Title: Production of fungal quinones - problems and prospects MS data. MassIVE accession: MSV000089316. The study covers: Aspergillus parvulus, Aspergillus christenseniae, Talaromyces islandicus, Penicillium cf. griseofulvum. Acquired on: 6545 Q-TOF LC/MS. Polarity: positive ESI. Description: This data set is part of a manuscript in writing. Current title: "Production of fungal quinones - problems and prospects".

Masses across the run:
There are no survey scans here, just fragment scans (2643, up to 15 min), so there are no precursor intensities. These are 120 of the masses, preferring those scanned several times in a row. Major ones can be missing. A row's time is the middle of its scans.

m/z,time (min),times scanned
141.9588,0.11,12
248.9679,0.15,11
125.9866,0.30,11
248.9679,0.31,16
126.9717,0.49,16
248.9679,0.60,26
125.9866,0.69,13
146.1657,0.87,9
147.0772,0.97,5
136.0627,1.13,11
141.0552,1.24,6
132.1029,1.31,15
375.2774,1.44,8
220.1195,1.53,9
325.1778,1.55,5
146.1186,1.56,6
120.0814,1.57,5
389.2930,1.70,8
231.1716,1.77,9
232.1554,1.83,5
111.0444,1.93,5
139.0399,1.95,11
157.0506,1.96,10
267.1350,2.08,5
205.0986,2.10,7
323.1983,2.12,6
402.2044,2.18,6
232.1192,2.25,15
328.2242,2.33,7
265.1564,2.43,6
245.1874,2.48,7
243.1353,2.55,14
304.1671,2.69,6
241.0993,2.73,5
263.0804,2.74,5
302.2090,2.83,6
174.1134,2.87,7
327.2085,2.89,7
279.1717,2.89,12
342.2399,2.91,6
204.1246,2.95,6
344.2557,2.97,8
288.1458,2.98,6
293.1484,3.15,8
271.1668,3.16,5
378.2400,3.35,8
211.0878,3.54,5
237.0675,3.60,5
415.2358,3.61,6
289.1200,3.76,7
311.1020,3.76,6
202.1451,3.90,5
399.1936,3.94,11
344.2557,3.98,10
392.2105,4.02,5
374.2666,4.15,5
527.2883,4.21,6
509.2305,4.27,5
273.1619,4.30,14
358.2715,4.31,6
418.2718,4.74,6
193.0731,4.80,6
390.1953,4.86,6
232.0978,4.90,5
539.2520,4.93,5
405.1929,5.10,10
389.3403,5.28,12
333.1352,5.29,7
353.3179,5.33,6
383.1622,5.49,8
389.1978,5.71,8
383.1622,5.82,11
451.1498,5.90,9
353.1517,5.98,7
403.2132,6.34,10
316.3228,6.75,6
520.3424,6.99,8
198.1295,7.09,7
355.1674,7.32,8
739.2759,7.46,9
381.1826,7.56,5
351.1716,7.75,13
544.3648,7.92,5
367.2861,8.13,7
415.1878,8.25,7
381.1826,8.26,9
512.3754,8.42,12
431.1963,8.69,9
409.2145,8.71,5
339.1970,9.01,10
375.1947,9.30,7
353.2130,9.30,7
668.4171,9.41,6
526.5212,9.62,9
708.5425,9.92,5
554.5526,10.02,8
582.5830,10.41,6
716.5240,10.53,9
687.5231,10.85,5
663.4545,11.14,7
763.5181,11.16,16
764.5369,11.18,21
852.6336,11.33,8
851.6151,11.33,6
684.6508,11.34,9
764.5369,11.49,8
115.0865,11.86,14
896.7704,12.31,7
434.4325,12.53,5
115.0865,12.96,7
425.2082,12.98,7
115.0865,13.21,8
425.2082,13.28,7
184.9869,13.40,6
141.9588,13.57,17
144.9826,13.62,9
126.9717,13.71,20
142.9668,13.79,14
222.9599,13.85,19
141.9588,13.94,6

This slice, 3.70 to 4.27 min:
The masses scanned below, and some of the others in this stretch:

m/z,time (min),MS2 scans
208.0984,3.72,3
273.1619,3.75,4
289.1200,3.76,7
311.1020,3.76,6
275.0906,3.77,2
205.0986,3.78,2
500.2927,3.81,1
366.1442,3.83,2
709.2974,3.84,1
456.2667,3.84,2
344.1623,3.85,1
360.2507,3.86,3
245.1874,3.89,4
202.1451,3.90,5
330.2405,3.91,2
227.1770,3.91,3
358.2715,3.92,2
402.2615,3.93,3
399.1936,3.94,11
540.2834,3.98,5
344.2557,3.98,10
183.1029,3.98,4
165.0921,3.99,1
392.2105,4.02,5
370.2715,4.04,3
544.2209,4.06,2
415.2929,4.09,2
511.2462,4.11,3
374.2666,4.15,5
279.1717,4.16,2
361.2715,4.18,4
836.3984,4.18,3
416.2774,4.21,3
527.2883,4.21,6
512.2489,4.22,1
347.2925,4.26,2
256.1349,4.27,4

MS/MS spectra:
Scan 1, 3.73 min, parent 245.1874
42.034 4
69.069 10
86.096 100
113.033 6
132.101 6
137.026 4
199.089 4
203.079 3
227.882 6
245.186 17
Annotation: Ion C12H25N2O3+, likely [M+H]+ of C12H24N2O3; structure open. Estimated probability 0.96. Likely class: Carboxylic acids and derivatives.
Structure candidates for C12H24N2O3 [M+H]+, most likely first: Isoleucylisoleucine, CCC(C)C(N)C(=O)NC(C(=O)O)C(C)CC: 0.06; Leucylleucine, CC(C)CC(N)C(=O)NC(CC(C)C)C(=O)O: 0.05; H-Leu-Ile-OH, CCC(C)C(NC(=O)C(N)CC(C)C)C(=O)O: 0.05; H-Ile-Leu-OH, CCC(C)C(N)C(=O)NC(CC(C)C)C(=O)O: 0.04; not listed: 0.80
Fragment ions: 245.186: precursor; 132.101: C6H14NO2+; 113.033: C4H5N2O2+; 86.096: C5H12N+; 69.069: C5H9+; 42.034: C2H4N+

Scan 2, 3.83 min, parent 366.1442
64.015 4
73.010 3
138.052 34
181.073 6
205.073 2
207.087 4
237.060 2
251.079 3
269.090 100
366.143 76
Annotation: Ion C18H21N3NaO4+, likely [M+Na]+ of C18H21N3O4; structure open. Another ion of the same compound would help confirm this. Estimated probability 0.92.
Fragment ions: 366.143: precursor; 181.073: C10H10N2Na+; 138.052: C5H9NNaO2+

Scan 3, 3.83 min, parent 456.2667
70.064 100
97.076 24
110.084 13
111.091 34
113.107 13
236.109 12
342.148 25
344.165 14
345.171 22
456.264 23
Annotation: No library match. Formula: undetermined. Low-mass fragments fit 113.107 C6H13N2+, 97.076 C5H9N2+, 70.064 C4H8N+.

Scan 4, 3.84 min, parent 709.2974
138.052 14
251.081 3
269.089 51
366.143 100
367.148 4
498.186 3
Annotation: Comes out with scan 2, and the two masses fit one molecule, C18H21N3O4, as [M+Na]+ there and [2M+Na]+ here. So this ion is probably C36H42N6NaO8+.
Fragment ions: 138.052: C5H9NNaO2+

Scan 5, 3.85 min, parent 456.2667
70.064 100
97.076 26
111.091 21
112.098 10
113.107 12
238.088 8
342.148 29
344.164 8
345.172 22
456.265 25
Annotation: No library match. Ranked ion formulas (unconfirmed): C29H34N3O2+, score 0.34. Low-mass fragments fit 113.107 C6H13N2+, 111.091 C6H11N2+, 97.076 C5H9N2+, 70.064 C4H8N+.

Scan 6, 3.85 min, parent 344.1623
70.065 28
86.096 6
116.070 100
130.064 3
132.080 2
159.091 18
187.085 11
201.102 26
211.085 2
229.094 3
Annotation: Comes out with scan 2, and together they fit one molecule, C18H21N3O4, as [M+Na]+ there and [M+H]+ here. So this ion is probably C18H22N3O4+.
Structure candidates for C18H21N3O4 [M+H]+, most likely first: CC(=O)NC(Cc1c[nH]c2ccccc12)C(=O)N1CCCC1C(=O)O (in silico): 0.22; not listed: 0.78
Fragment ions: 201.102: C12H13N2O+; 187.085: C11H11N2O+; 159.091: C10H11N2+; 116.070: C5H10NO2+; 86.096: C5H12N+; 70.065: C4H8N+

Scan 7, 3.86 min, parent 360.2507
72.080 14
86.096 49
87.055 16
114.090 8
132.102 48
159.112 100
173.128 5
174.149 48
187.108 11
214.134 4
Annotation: Ion C17H34N3O5+, likely [M+H]+ of C17H33N3O5; structure open. Estimated probability 0.96. Likely class: Carboxylic acids and derivatives.
Fragment ions: 187.108: C8H15N2O3+; 174.149: C9H20NO2+; 173.128: C8H17N2O2+; 159.112: C7H15N2O2+; 132.102: C6H14NO2+; 114.090: C6H12NO+; 87.055: C3H7N2O+; 86.096: C5H12N+; 72.080: C4H10N+

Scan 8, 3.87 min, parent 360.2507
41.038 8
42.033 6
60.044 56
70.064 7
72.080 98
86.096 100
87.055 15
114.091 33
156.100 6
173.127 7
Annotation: Ion C17H34N3O5+, likely [M+H]+ of C17H33N3O5; structure open. This scan alone may not settle the call. Estimated probability 0.91.
Fragment ions: 173.127: C8H17N2O2+; 114.091: C6H12NO+; 87.055: C3H7N2O+; 86.096: C5H12N+; 72.080: C4H10N+; 70.064: C4H8N+; 60.044: C2H6NO+; 42.033: C2H4N+; 41.038: C3H5+

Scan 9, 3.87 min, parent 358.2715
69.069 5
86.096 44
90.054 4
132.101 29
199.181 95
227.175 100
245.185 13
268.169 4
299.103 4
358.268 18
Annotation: Ion C18H36N3O4+, likely [M+H]+ of C18H35N3O4; structure open. Estimated probability 0.93.
Structure candidates for C18H35N3O4 [M+H]+, most likely first: Leu-leu-leu, CC(C)CC(N)C(=O)NC(CC(C)C)C(=O)NC(CC(C)C)C(=O)O: 0.15; Ile-Ile-Ile, CCC(C)C(N)C(=O)NC(C(=O)NC(C(=O)O)C(C)CC)C(C)CC: 0.04; not listed: 0.81
Fragment ions: 358.268: precursor; 245.185: C12H25N2O3+; 227.175: C12H23N2O2+; 199.181: C11H23N2O+; 132.101: C6H14NO2+; 86.096: C5H12N+; 69.069: C5H9+

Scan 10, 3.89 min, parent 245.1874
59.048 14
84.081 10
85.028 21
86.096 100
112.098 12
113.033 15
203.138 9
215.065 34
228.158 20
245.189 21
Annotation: Ion C12H25N2O3+, likely [M+H]+ of C12H24N2O3; structure open. Estimated probability 0.89. Likely class: Carboxylic acids and derivatives.
Structure candidates for C12H24N2O3 [M+H]+, most likely first: Leucylleucine, CC(C)CC(N)C(=O)NC(CC(C)C)C(=O)O: 0.26; H-Leu-Ile-OH, CCC(C)C(NC(=O)C(N)CC(C)C)C(=O)O: 0.05; 2-(6-aminohexanoylamino)-4-methylpentanoic acid, CC(C)CC(NC(=O)CCCCCN)C(=O)O: 0.03; not listed: 0.66
Fragment ions: 228.158: C12H22NO3+ loss of NH3; 203.138: C9H19N2O3+ loss of C3H6; 86.096: C5H12N+; 85.028: C4H5O2+; 84.081: C5H10N+; 59.048: C3H7O+

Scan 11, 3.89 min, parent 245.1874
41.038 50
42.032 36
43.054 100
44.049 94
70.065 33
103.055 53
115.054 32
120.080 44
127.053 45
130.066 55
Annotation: Ion formula probably C12H25N2O3+. Estimated probability 0.75.
Fragment ions: 127.053: C10H7+; 120.080: C8H10N+; 115.054: C9H7+; 103.055: C8H7+; 70.065: C4H8N+; 44.049: C2H6N+; 43.054: C3H7+; 41.038: C3H5+

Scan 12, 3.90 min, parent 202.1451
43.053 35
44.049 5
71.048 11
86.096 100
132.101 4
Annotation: Ion C10H20NO3+, likely [M+H]+ of C10H19NO3; structure open. Estimated probability 0.94. Likely class: Carboxylic acids and derivatives.
Fragment ions: 132.101: C6H14NO2+ loss of C4H6O; 86.096: C5H12N+; 71.048: C4H7O+; 44.049: C2H6N+; 43.053: C3H7+

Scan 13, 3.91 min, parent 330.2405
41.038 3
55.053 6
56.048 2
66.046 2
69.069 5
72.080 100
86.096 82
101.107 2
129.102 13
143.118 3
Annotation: Ion C16H32N3O4+, likely [M+H]+ of C16H31N3O4; structure open. Estimated probability 0.94.
Structure candidates for C16H31N3O4 [M+H]+, most likely first: Ile-Val-Val, CCC(C)C(N)C(=O)NC(C(=O)NC(C(=O)O)C(C)C)C(C)C: 0.07; Val-Val-Ile, CCC(C)C(NC(=O)C(NC(=O)C(N)C(C)C)C(C)C)C(=O)O: 0.04; Val-Ile-Val, CCC(C)C(NC(=O)C(N)C(C)C)C(=O)NC(C(=O)O)C(C)C: 0.03; not listed: 0.86
Fragment ions: 129.102: C6H13N2O+; 86.096: C5H12N+; 72.080: C4H10N+; 69.069: C5H9+; 55.053: C4H7+

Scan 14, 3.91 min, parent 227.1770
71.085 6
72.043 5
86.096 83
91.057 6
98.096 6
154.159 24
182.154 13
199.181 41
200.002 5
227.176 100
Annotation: Ion formula C12H23N2O2+; adduct and structure open. Estimated probability 1.00. Likely class: Carboxylic acids and derivatives.
Fragment ions: 227.176: precursor; 199.181: C11H23N2O+ loss of CO; 182.154: C11H20NO+ loss of CH3NO; 154.159: C10H20N+ loss of C2H3NO2; 98.096: C6H12N+; 86.096: C5H12N+; 72.043: C3H6NO+; 71.085: C5H11+

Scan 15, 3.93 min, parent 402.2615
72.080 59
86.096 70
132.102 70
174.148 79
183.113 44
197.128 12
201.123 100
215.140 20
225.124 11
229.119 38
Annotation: Ion C19H36N3O6+, likely [M+H]+ of C19H35N3O6; structure open. Estimated probability 0.88. Likely class: Polypeptides. This scan alone may not settle the call.
Fragment ions: 229.119: C10H17N2O4+; 225.124: C11H17N2O3+; 215.140: C10H19N2O3+; 201.123: C9H17N2O3+; 197.128: C10H17N2O2+; 183.113: C9H15N2O2+; 174.148: C9H20NO2+; 132.102: C6H14NO2+; 86.096: C5H12N+; 72.080: C4H10N+

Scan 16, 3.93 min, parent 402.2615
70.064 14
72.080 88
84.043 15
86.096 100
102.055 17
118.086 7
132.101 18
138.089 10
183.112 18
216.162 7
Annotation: Ion C19H36N3O6+, likely [M+H]+ of C19H35N3O6; structure open. Estimated probability 0.88. Likely class: Polypeptides. This scan alone may not settle the call.
Fragment ions: 183.112: C9H15N2O2+; 132.101: C6H14NO2+; 118.086: C5H12NO2+; 102.055: C4H8NO2+; 86.096: C5H12N+; 84.043: C4H6NO+; 72.080: C4H10N+; 70.064: C4H8N+

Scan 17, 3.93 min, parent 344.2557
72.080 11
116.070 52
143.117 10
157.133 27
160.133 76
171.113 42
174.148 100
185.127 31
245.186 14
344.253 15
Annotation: Ion C17H34N3O4+, likely [M+H]+ of C17H33N3O4; structure open. Estimated probability 0.92. Likely class: Polypeptides. This scan alone may not settle the call.
Fragment ions: 344.253: precursor; 245.186: C12H25N2O3+ loss of C5H9NO; 185.127: C9H17N2O2+; 174.148: C9H20NO2+; 171.113: C8H15N2O2+; 160.133: C8H18NO2+; 157.133: C8H17N2O+; 143.117: C7H15N2O+; 116.070: C5H10NO2+; 72.080: C4H10N+

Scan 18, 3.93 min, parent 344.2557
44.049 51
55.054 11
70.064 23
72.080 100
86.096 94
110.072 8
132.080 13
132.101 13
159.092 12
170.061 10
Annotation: [M+H]+ of C17H33N3O4; a weak lead is Val-Leu-Ile, CCC(C)C(NC(=O)C(CC(C)C)NC(=O)C(N)C(C)C)C(=O)O or something close to it. Estimated probability 0.50. Likely class: Polypeptides.
Fragment ions: 159.092: C10H11N2+; 132.101: C6H14NO2+; 132.080: C9H10N+; 110.072: C5H8N3+; 86.096: C5H12N+; 72.080: C4H10N+; 70.064: C4H8N+; 55.054: C4H7+; 44.049: C2H6N+

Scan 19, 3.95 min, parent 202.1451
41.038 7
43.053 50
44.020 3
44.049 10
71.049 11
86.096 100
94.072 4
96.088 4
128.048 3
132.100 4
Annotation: [M+H]+ of C10H19NO3; a weak lead is C4:0 N-Acyl Leucine, CCCC(=O)NC(CC(C)C)C(=O)O or something close to it. Estimated probability 0.58. Likely class: Carboxylic acids and derivatives.
Structure candidates for C10H19NO3 [M+H]+, most likely first: C4:0 N-Acyl Leucine, CCCC(=O)NC(CC(C)C)C(=O)O: 0.27; 4-methyl-2-(2-methylpropanoylamino)pentanoic acid, CC(C)CC(NC(=O)C(C)C)C(=O)O (in silico): 0.03; not listed: 0.70
Fragment ions: 86.096: C5H12N+; 71.049: C4H7O+; 44.049: C2H6N+; 43.053: C3H7+; 41.038: C3H5+

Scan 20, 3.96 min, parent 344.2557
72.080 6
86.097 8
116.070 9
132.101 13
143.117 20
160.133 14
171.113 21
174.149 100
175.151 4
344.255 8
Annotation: Ion formula probably C17H34N3O4+. Estimated probability 0.51.
Fragment ions: 344.255: precursor; 174.149: C9H20NO2+; 171.113: C8H15N2O2+; 160.133: C8H18NO2+; 143.117: C7H15N2O+; 132.101: C6H14NO2+; 116.070: C5H10NO2+; 86.097: C5H12N+; 72.080: C4H10N+

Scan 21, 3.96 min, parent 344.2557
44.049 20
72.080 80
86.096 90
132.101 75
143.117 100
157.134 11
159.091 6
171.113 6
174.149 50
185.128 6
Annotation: Ion formula probably C17H34N3O4+. Estimated probability 0.60. Likely class: Carboxylic acids and derivatives.
Fragment ions: 185.128: C9H17N2O2+; 174.149: C9H20NO2+; 171.113: C8H15N2O2+; 159.091: C10H11N2+; 157.134: C8H17N2O+; 143.117: C7H15N2O+; 132.101: C6H14NO2+; 86.096: C5H12N+; 72.080: C4H10N+; 44.049: C2H6N+

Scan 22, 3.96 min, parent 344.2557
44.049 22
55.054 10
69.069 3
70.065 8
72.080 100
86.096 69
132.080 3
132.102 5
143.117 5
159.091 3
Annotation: [M+H]+ of C17H33N3O4; a weak lead is Val-Leu-Ile, CCC(C)C(NC(=O)C(CC(C)C)NC(=O)C(N)C(C)C)C(=O)O or something close to it. Estimated probability 0.51. Likely class: Polypeptides.
Fragment ions: 143.117: C7H15N2O+; 132.102: C6H14NO2+; 86.096: C5H12N+; 72.080: C4H10N+; 70.065: C4H8N+; 55.054: C4H7+; 44.049: C2H6N+

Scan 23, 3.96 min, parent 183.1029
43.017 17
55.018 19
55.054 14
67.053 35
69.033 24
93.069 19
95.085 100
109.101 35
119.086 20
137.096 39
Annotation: Level 3: related to the [M+H-H2O]+ ion of Azelaic acid, O=C(O)CCCCCCCC(=O)O, with +C (+12.0000 Da). (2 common, 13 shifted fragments) Ion formula C10H15O3+. Treat the relationship as a lead only.
Fragment ions: 137.096: C9H13O+ loss of CH2O2; 119.086: C9H11+ loss of CH2O2 + H2O; 109.101: C8H13+ loss of C2H2O3; 95.085: C7H11+ loss of C3H4O3; 93.069: C7H9+ loss of C3H6O3; 69.033: C4H5O+; 67.053: C5H7+; 55.054: C4H7+; 55.018: C3H3O+

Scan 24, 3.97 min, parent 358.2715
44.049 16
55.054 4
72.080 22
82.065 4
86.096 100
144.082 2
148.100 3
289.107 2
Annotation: Ion formula probably C18H36N3O4+. Estimated probability 0.79.
Structure candidates for C18H35N3O4 [M+H]+, most likely first: Ile-Ile-Ile, CCC(C)C(N)C(=O)NC(C(=O)NC(C(=O)O)C(C)CC)C(C)CC: 0.07; Leu-leu-leu, CC(C)CC(N)C(=O)NC(CC(C)C)C(=O)NC(CC(C)C)C(=O)O: 0.07; COC(=O)C(CC(C)C)NC(=O)C(NC(=O)C(N)CC(C)C)C(C)C (in silico): 0.05; Leu-Ile-Ile, CCC(C)C(NC(=O)C(NC(=O)C(N)CC(C)C)C(C)CC)C(=O)O: 0.03; not listed: 0.78
Fragment ions: 86.096: C5H12N+; 82.065: C5H8N+; 72.080: C4H10N+; 44.049: C2H6N+

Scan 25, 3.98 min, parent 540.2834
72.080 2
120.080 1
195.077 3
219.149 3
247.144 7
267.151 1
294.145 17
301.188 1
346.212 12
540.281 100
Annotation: Ion formula probably C28H38N5O6+. Estimated probability 0.57.
Fragment ions: 540.281: precursor; 346.212: C19H28N3O3+; 247.144: C14H19N2O2+; 219.149: C13H19N2O+; 195.077: C9H11N2O3+; 120.080: C8H10N+; 72.080: C4H10N+

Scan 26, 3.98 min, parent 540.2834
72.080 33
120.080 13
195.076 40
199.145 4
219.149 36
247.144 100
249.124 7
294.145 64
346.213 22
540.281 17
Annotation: Ion formula probably C28H38N5O6+. Estimated probability 0.57.
Fragment ions: 540.281: precursor; 346.213: C19H28N3O3+; 294.145: C14H20N3O4+; 249.124: C13H17N2O3+; 247.144: C14H19N2O2+; 219.149: C13H19N2O+; 199.145: C10H19N2O2+; 195.076: C9H11N2O3+; 120.080: C8H10N+; 72.080: C4H10N+

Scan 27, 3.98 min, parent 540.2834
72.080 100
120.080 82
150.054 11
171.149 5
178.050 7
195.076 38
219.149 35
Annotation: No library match. Formula: undetermined. Low-mass fragments fit 120.080 C8H10N+, 72.080 C4H10N+.

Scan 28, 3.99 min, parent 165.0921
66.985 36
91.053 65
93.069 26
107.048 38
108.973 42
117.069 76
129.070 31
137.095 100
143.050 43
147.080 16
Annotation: Ion formula C10H13O2+; adduct and structure open. Estimated probability 1.00.
Fragment ions: 147.080: C10H11O+ loss of H2O; 137.095: C9H13O+ loss of CO; 129.070: C10H9+ loss of 2 H2O; 117.069: C9H9+ loss of CH4O2; 107.048: C7H7O+ loss of C3H6O; 93.069: C7H9+ loss of C3H4O2; 91.053: C7H7+ loss of C3H6O2

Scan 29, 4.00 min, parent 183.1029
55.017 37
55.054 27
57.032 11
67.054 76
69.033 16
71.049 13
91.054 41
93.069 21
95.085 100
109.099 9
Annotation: Ion C10H15O3+, likely [M+H]+ of C10H14O3; structure open. Estimated probability 0.86.
Fragment ions: 95.085: C7H11+ loss of C3H4O3; 93.069: C7H9+ loss of C3H6O3; 91.054: C7H7+ loss of C3H8O3; 71.049: C4H7O+; 69.033: C4H5O+; 67.054: C5H7+; 57.032: C3H5O+; 55.054: C4H7+; 55.017: C3H3O+

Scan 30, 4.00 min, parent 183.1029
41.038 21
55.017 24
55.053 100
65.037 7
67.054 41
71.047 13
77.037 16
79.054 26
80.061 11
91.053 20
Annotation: Ion C10H15O3+, likely [M+H]+ of C10H14O3; structure open. Estimated probability 0.83.
Fragment ions: 91.053: C7H7+ loss of C3H8O3; 79.054: C6H7+; 67.054: C5H7+; 65.037: C5H5+; 55.053: C4H7+; 55.017: C3H3O+; 41.038: C3H5+

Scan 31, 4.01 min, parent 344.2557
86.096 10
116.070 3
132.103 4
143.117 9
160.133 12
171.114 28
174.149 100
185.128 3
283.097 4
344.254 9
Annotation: Ion formula probably C17H34N3O4+. Estimated probability 0.51.
Fragment ions: 344.254: precursor; 174.149: C9H20NO2+; 160.133: C8H18NO2+; 143.117: C7H15N2O+; 86.096: C5H12N+

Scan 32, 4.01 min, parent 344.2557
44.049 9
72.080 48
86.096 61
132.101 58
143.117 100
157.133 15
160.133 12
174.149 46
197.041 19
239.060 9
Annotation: Ion formula probably C17H34N3O4+. Estimated probability 0.60.
Fragment ions: 174.149: C9H20NO2+; 160.133: C8H18NO2+; 157.133: C8H17N2O+; 143.117: C7H15N2O+; 132.101: C6H14NO2+; 86.096: C5H12N+; 72.080: C4H10N+; 44.049: C2H6N+

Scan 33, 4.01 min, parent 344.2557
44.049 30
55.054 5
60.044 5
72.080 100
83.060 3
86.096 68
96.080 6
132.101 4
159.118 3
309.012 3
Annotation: [M+H]+ of C17H33N3O4; a weak lead is Val-Leu-Ile, CCC(C)C(NC(=O)C(CC(C)C)NC(=O)C(N)C(C)C)C(=O)O or something close to it. Estimated probability 0.51. Likely class: Polypeptides.
Fragment ions: 96.080: C6H10N+; 86.096: C5H12N+; 72.080: C4H10N+; 60.044: C2H6NO+; 55.054: C4H7+; 44.049: C2H6N+

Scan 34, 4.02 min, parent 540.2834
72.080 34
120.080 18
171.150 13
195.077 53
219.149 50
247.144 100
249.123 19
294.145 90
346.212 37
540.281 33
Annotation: Ion formula probably C28H38N5O6+. Estimated probability 0.57.
Fragment ions: 540.281: precursor; 346.212: C19H28N3O3+; 294.145: C14H20N3O4+; 249.123: C13H17N2O3+; 247.144: C14H19N2O2+; 219.149: C13H19N2O+; 195.077: C9H11N2O3+; 171.150: C9H19N2O+; 120.080: C8H10N+; 72.080: C4H10N+

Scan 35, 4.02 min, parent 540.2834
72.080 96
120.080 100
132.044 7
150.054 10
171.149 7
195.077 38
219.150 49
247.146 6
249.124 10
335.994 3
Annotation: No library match. Formula: undetermined. Low-mass fragments fit 120.080 C8H10N+, 72.080 C4H10N+.

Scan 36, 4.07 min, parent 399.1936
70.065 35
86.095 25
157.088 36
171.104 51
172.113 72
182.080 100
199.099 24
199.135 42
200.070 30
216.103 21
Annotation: Ion C22H27N2O5+, likely [M+H]+ of C22H26N2O5; structure open. Estimated probability 0.73.
Fragment ions: 216.103: C13H14NO2+; 200.070: C12H10NO2+; 199.135: C14H17N+•; 199.099: C13H13NO+•; 182.080: C9H12NO3+; 171.104: C12H13N+•; 157.088: C11H11N+•; 86.095: C5H12N+; 70.065: C4H8N+

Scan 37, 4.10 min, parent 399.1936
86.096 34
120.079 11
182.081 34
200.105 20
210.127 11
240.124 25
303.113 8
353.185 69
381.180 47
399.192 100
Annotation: Ion C22H27N2O5+, likely [M+H]+ of C22H26N2O5; structure open. Estimated probability 0.96.
Structure candidates for C22H26N2O5 [M+H]+, most likely first: COc1ccc2c(c1O)N(C(C)=O)C1C3C(O)OCC=C4CN5CCC21C5CC43: 0.06; CC=C1CN2C3CC45c6cc(OC)c(OC)cc6N(C)C4(O3)C2CC1C5C(=O)O: 0.04; not listed: 0.90
Fragment ions: 399.192: precursor; 381.180: C22H25N2O4+ loss of H2O; 353.185: C21H25N2O3+ loss of CH2O2; 303.113: C19H15N2O2+; 210.127: C15H16N+; 200.105: C13H14NO+; 182.081: C9H12NO3+; 120.079: C8H10N+; 86.096: C5H12N+

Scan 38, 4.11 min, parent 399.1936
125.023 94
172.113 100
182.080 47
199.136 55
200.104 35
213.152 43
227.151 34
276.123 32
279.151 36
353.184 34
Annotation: Ion C22H27N2O5+, likely [M+H]+ of C22H26N2O5; structure open. Estimated probability 0.80.
Fragment ions: 353.184: C21H25N2O3+ loss of CH2O2; 276.123: C15H18NO4+; 199.136: C14H17N+•; 182.080: C9H12NO3+; 172.113: C12H14N+; 125.023: C6H5O3+

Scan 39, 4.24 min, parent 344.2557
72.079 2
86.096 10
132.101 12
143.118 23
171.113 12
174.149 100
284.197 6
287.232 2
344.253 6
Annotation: Ion formula probably C17H34N3O4+. Estimated probability 0.51.
Fragment ions: 344.253: precursor; 284.197: C14H26N3O3+ loss of C3H8O; 174.149: C9H20NO2+; 171.113: C8H15N2O2+; 143.118: C7H15N2O+; 132.101: C6H14NO2+; 86.096: C5H12N+

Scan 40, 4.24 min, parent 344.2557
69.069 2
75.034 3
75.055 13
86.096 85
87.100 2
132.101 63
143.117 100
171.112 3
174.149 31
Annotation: Ion formula probably C17H34N3O4+. Estimated probability 0.60. Likely class: Carboxylic acids and derivatives.
Fragment ions: 174.149: C9H20NO2+; 143.117: C7H15N2O+; 132.101: C6H14NO2+; 86.096: C5H12N+; 75.055: C2H7N2O+

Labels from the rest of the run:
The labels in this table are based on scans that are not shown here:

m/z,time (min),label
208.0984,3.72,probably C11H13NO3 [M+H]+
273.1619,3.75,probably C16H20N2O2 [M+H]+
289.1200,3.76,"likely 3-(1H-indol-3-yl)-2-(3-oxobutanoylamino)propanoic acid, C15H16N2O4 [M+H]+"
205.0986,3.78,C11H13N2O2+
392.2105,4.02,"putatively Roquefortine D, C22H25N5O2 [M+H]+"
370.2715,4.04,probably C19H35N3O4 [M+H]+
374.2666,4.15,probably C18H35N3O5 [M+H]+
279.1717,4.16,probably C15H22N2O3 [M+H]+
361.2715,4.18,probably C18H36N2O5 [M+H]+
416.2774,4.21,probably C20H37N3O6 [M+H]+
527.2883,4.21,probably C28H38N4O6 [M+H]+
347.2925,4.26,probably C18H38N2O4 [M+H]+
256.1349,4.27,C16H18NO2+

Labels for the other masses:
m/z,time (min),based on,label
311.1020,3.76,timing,probably [M+Na]+ of the molecule that gives 289.1200 (C15H16N2O4)
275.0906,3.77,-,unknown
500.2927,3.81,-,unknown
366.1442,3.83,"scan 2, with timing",probably [M+Na]+ of the molecule that gives 344.1623 (C18H21N3O4)
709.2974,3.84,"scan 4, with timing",probably [2M+Na]+ of the molecule that gives 344.1623 (C18H21N3O4)
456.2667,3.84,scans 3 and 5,unknown
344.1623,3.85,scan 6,probably C18H21N3O4 [M+H]+
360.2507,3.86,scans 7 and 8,probably C17H33N3O5 [M+H]+
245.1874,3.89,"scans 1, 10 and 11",probably C12H24N2O3 [M+H]+
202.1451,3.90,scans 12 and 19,"tentatively C4:0 N-Acyl Leucine or an isomer, C10H19NO3 [M+H]+"
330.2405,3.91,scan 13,probably C16H31N3O4 [M+H]+
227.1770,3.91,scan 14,C12H23N2O2+
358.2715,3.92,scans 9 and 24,probably C18H35N3O4 [M+H]+
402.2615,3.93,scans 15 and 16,probably C19H35N3O6 [M+H]+
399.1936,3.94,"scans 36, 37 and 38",probably C22H26N2O5 [M+H]+
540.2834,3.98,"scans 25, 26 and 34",tentatively C28H38N5O6+
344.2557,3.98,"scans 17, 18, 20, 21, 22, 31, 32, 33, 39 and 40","tentatively Val-Leu-Ile or an isomer, C17H33N3O4 [M+H]+"
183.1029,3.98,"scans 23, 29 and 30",probably C10H14O3 [M+H]+
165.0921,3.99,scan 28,C10H13O2+
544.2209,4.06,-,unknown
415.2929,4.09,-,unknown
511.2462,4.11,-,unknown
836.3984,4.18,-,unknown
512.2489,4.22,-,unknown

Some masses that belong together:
- At 3.76 min, 2 masses probably come from one molecule, likely 3-(1H-indol-3-yl)-2-(3-oxobutanoylamino)propanoic acid (C15H16N2O4): 289.1200 [M+H]+ and 311.1020 [M+Na]+.
- At 3.85 min, 3 masses probably come from one molecule, C18H21N3O4: 344.1623 [M+H]+, 366.1442 [M+Na]+ and 709.2974 [2M+Na]+.